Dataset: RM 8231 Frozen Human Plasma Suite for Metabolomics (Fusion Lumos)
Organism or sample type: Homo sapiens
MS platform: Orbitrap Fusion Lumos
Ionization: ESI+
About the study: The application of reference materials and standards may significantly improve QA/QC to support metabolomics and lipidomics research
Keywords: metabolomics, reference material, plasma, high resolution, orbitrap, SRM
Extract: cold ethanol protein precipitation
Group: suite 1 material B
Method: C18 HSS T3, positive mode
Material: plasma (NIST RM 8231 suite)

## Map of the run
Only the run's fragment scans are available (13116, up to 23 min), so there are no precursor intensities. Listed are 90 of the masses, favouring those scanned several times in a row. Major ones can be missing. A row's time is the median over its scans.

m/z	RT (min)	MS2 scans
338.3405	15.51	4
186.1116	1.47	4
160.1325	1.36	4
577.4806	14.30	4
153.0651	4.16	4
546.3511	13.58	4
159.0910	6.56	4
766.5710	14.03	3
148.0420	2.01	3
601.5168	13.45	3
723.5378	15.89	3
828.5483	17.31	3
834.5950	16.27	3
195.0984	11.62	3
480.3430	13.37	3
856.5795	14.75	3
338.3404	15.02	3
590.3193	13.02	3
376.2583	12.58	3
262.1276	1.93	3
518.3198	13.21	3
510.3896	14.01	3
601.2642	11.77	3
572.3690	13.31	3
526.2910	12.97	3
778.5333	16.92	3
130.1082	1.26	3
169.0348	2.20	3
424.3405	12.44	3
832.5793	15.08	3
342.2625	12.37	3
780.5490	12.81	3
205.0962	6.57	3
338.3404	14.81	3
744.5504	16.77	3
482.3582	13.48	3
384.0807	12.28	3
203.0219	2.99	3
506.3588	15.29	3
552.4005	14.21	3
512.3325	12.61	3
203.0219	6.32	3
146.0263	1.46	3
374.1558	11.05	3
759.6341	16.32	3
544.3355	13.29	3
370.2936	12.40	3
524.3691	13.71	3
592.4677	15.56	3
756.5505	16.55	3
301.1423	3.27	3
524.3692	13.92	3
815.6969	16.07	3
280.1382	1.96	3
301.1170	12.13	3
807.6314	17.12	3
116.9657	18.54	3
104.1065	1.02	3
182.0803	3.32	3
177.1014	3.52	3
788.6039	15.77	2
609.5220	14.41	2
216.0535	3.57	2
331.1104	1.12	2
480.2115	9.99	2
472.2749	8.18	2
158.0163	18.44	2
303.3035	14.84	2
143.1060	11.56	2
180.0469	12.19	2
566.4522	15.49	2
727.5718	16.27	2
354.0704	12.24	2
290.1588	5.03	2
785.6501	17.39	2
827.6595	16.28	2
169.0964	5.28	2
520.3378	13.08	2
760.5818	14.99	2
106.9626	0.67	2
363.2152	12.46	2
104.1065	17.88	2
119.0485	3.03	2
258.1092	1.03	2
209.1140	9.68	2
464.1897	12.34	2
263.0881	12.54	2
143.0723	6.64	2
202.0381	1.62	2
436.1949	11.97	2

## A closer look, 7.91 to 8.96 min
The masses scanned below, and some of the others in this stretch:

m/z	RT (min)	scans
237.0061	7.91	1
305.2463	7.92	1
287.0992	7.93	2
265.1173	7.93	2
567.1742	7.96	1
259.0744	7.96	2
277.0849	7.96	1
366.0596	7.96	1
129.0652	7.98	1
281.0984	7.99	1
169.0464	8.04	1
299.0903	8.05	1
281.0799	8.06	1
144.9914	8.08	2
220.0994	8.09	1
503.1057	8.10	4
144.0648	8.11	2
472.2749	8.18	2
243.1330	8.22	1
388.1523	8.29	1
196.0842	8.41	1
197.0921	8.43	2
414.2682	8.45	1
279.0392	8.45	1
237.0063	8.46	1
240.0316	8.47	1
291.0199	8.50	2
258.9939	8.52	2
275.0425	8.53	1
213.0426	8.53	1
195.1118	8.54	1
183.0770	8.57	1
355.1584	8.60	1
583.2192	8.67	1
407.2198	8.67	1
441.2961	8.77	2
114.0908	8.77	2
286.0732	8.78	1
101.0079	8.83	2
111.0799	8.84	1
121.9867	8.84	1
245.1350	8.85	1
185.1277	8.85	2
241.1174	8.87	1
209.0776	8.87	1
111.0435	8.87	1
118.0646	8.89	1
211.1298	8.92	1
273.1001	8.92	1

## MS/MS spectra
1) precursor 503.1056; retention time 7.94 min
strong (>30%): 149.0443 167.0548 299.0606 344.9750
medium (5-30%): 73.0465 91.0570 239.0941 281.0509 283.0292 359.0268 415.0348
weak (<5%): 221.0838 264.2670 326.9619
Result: Low-mass fragments fit 167.0548 C6H7N4O2+, 149.0443 C6H5N4O+.

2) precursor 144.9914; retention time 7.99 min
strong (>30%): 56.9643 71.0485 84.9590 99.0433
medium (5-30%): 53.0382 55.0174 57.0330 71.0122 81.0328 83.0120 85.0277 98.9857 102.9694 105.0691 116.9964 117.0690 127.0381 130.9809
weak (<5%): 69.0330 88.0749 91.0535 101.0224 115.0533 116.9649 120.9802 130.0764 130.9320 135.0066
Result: Low-mass fragments fit 83.0120 C4H3O2+, 71.0122 C3H3O2+.

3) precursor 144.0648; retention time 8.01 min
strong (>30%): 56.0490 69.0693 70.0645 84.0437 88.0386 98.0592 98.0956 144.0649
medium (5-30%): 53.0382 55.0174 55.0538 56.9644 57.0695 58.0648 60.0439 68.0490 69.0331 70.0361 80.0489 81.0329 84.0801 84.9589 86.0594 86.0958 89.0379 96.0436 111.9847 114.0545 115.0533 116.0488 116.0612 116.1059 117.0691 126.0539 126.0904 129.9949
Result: Losses from the precursor: H2O to 126.0539, CH2O2 to 98.0592, C2H4O2 to 84.0437, C2H2O3 to 70.0645. Fragments: 98.0592 C5H8NO+, 88.0386 C3H6NO2+, 69.0693 C5H9+. Ion formula C6H10NO3+; adduct and structure open. Estimated probability 0.98.

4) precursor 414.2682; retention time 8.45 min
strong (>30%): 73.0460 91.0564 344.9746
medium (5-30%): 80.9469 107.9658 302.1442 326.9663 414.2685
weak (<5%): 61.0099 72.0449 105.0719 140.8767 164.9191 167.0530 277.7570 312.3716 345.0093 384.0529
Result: Ion formula probably C24H38NaO4+. The selected precursor is its M+1 isotope peak.

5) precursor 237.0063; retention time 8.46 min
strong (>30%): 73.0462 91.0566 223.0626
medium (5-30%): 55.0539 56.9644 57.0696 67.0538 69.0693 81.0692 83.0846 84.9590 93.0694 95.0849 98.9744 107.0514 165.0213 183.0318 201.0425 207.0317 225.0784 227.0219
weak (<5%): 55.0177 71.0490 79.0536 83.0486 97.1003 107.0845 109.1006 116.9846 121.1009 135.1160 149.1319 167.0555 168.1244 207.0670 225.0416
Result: Likely calcium adduct ion: CaC9H9O5+. Estimated probability 0.79.

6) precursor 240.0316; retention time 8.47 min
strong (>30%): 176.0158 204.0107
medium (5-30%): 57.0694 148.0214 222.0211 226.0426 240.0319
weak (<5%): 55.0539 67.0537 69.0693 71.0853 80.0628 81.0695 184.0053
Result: Losses from the precursor: H2O to 222.0211, 2 H2O to 204.0107, CH2O2 + H2O to 176.0158. Peaks explained: 222.0211 C10H8NO3S+, 204.0107 C10H6NO2S+, 176.0158 C9H6NOS+. C10H10NO4S+; most likely C10H9NO4S as [M+H]+. No structure assigned. Estimated probability 0.73.

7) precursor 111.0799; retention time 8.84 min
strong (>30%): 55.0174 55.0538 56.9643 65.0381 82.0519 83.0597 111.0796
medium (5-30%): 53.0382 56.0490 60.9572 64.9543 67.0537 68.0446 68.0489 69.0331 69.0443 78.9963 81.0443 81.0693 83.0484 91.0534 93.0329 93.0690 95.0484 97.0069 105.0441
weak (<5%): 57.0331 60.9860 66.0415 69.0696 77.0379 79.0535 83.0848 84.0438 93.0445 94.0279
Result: Losses from the precursor: H2O to 93.0690, C2H4 to 83.0484, C2H6O to 65.0381, C4H8 to 55.0174. Assigned ions: 55.0538 C4H7+, 55.0174 C3H3O+. C7H11O+; most likely C7H10O as [M+H]+. No structure assigned. Estimated probability 0.84.

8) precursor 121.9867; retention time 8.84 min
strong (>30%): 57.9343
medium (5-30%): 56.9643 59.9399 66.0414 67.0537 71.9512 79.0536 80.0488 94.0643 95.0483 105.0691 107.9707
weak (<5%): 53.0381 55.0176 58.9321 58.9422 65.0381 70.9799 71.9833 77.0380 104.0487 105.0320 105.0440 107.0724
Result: No confident match or formula.

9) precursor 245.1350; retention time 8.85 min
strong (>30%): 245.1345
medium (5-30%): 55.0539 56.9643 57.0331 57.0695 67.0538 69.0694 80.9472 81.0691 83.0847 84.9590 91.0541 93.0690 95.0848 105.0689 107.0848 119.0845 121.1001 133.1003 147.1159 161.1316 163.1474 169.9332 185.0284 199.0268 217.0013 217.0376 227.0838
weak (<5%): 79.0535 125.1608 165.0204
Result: Low-mass fragments fit 119.0845 C9H11+, 105.0689 C8H9+, 95.0848 C7H11+, 93.0690 C7H9+, 55.0539 C4H7+.

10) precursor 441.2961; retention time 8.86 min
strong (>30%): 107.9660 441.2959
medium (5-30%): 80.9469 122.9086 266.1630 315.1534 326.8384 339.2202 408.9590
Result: Ion formula probably C26H42NaO4+. Much of the strong signal is not assigned to this ion.

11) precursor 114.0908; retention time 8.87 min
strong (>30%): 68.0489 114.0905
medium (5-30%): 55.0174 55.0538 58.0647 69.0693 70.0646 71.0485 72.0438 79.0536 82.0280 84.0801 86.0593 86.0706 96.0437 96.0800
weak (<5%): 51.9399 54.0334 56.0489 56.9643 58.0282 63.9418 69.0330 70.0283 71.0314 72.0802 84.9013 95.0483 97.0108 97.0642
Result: Losses from the precursor: C2H4 to 86.0593, CH2O to 84.0801, CH3NO to 69.0693, C2H6O to 68.0489. Fragment formulas: 84.0801 C5H10N+, 70.0646 C4H8N+, 68.0489 C4H6N+. C6H12NO+; most likely C6H11NO as [M+H]+. No structure assigned. Estimated probability 0.72.
Candidates for C6H11NO [M+H]+, with the chance of each: Caprolactam, OC1=NCCCCC1: 0.33; 2-imino-4-methylpentanal, CC(C)CC(=N)C=O: 0.05; 2-iminohexanal, CCCCC(=N)C=O: 0.05; something else: 0.57

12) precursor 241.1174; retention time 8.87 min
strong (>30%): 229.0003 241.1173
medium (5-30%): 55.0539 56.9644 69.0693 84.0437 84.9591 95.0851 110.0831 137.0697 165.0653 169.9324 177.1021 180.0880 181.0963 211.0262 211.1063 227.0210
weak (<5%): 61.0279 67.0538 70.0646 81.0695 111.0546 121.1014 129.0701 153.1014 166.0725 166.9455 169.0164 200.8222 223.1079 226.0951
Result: Losses from the precursor: CH2O to 211.1063, C2H4O2 to 181.0963, CH2O2 + H2O to 177.1021. Low-mass fragments fit 137.0697 C7H9N2O+, 95.0851 C7H11+, 84.0437 C4H6NO+, 69.0693 C5H9+, 55.0539 C4H7+.

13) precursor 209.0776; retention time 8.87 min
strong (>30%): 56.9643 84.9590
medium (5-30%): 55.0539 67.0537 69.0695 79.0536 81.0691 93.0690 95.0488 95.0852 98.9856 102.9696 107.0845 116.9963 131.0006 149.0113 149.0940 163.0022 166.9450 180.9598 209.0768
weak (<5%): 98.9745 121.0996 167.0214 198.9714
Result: Ion formula probably C9H14NaO4+. Possibly formed in the source. Much of the strong signal is not assigned to this ion.

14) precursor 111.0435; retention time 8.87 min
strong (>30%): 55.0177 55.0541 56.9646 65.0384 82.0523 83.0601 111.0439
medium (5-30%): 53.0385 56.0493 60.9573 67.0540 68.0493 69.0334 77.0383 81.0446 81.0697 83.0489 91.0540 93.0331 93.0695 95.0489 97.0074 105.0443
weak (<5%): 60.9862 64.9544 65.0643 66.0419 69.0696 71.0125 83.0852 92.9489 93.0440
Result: Losses from the precursor: CO to 83.0489, C2H2O to 69.0334, CO2 to 67.0540, CH2O2 to 65.0384. Peaks explained: 83.0489 C5H7O+, 69.0334 C4H5O+, 67.0540 C5H7+, 65.0384 C5H5+, 55.0541 C4H7+, 55.0177 C3H3O+. C6H7O2+; most likely C6H6O2 as [M+H]+. No structure assigned.

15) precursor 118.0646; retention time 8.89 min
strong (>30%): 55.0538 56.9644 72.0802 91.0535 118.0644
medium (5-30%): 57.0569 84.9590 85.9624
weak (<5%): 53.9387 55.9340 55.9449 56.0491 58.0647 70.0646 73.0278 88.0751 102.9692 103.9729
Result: Losses from the precursor: HCN to 91.0535. Ion formula probably C8H8N+. Much of the strong signal is not assigned to this ion.

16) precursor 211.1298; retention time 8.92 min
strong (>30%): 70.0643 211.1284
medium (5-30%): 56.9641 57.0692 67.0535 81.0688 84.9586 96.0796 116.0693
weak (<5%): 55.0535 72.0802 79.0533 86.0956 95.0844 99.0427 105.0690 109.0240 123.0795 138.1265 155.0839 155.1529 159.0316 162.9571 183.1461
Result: Low-mass fragments fit 95.0844 C7H11+, 86.0956 C5H12N+, 72.0802 C4H10N+, 57.0692 C4H9+, 55.0535 C4H7+.

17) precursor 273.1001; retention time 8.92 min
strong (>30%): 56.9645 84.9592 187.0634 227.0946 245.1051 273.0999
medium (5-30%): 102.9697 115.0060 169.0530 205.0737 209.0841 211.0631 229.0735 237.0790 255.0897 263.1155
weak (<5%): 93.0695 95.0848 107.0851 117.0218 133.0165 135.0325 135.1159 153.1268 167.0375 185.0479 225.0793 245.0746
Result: Likely calcium adduct ion: CaC11H21O5+. Estimated probability 0.84.

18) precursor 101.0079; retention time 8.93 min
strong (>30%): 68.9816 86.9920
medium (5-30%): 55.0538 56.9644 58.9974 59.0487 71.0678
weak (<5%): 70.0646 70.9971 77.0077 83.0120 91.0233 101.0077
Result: Likely magnesium adduct ion: MgC2H5O3+. Estimated probability 0.97.

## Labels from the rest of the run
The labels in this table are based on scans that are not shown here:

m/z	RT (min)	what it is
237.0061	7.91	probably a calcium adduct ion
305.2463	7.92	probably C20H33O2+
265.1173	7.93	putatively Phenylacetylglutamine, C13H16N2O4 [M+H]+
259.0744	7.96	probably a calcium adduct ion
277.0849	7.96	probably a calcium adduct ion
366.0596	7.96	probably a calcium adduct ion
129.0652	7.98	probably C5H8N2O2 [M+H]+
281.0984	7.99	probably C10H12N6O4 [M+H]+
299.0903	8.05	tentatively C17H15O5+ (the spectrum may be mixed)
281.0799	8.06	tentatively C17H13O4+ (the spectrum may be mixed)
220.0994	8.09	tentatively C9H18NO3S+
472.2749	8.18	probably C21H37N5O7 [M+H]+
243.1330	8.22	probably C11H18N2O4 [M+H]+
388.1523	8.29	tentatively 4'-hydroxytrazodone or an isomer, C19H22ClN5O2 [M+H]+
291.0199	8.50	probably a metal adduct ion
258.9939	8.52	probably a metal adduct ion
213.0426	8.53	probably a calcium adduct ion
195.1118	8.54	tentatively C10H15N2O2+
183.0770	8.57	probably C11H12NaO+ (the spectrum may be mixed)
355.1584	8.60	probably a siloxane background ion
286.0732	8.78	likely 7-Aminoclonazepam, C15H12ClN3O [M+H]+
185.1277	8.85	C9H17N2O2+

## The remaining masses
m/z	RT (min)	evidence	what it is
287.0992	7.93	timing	probably [M+Na]+ of the molecule that gives 265.1173 (putatively Phenylacetylglutamine)
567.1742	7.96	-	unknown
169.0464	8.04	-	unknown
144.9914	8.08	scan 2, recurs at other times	unknown (perhaps background, or a peak's tail)
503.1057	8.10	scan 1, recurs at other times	unknown (perhaps background, or a peak's tail)
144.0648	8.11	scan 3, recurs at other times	C6H10NO3+ (perhaps background, or a peak's tail)
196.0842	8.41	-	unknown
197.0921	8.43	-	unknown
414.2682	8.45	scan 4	perhaps an isotope peak of C24H38NaO4+
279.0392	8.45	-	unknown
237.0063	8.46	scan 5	probably a calcium adduct ion
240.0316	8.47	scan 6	probably C10H9NO4S [M+H]+
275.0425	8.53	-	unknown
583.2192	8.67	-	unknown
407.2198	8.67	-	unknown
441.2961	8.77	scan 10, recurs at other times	tentatively C26H42NaO4+ (the spectrum may be mixed) (perhaps background, or a peak's tail)
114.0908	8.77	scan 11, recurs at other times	probably C6H11NO [M+H]+ (perhaps background, or a peak's tail)
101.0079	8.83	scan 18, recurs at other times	probably a magnesium adduct ion (perhaps background, or a peak's tail)
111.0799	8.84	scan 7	probably C7H10O [M+H]+
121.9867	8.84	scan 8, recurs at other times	unknown (perhaps background, or a peak's tail)
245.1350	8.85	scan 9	unknown
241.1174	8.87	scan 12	unknown
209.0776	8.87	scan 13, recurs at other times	tentatively C9H14NaO4+ (the spectrum may be mixed) (perhaps background, or a peak's tail)
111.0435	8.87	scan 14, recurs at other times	probably C6H6O2 [M+H]+ (perhaps background, or a peak's tail)
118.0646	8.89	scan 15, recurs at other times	tentatively C8H8N+ (the spectrum may be mixed) (perhaps background, or a peak's tail)
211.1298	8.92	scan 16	unknown
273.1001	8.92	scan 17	probably a calcium adduct ion

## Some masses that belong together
- At 7.93 min, 2 masses probably come from one molecule, putatively Phenylacetylglutamine (C13H16N2O4): 265.1173 [M+H]+ and 287.0992 [M+Na]+.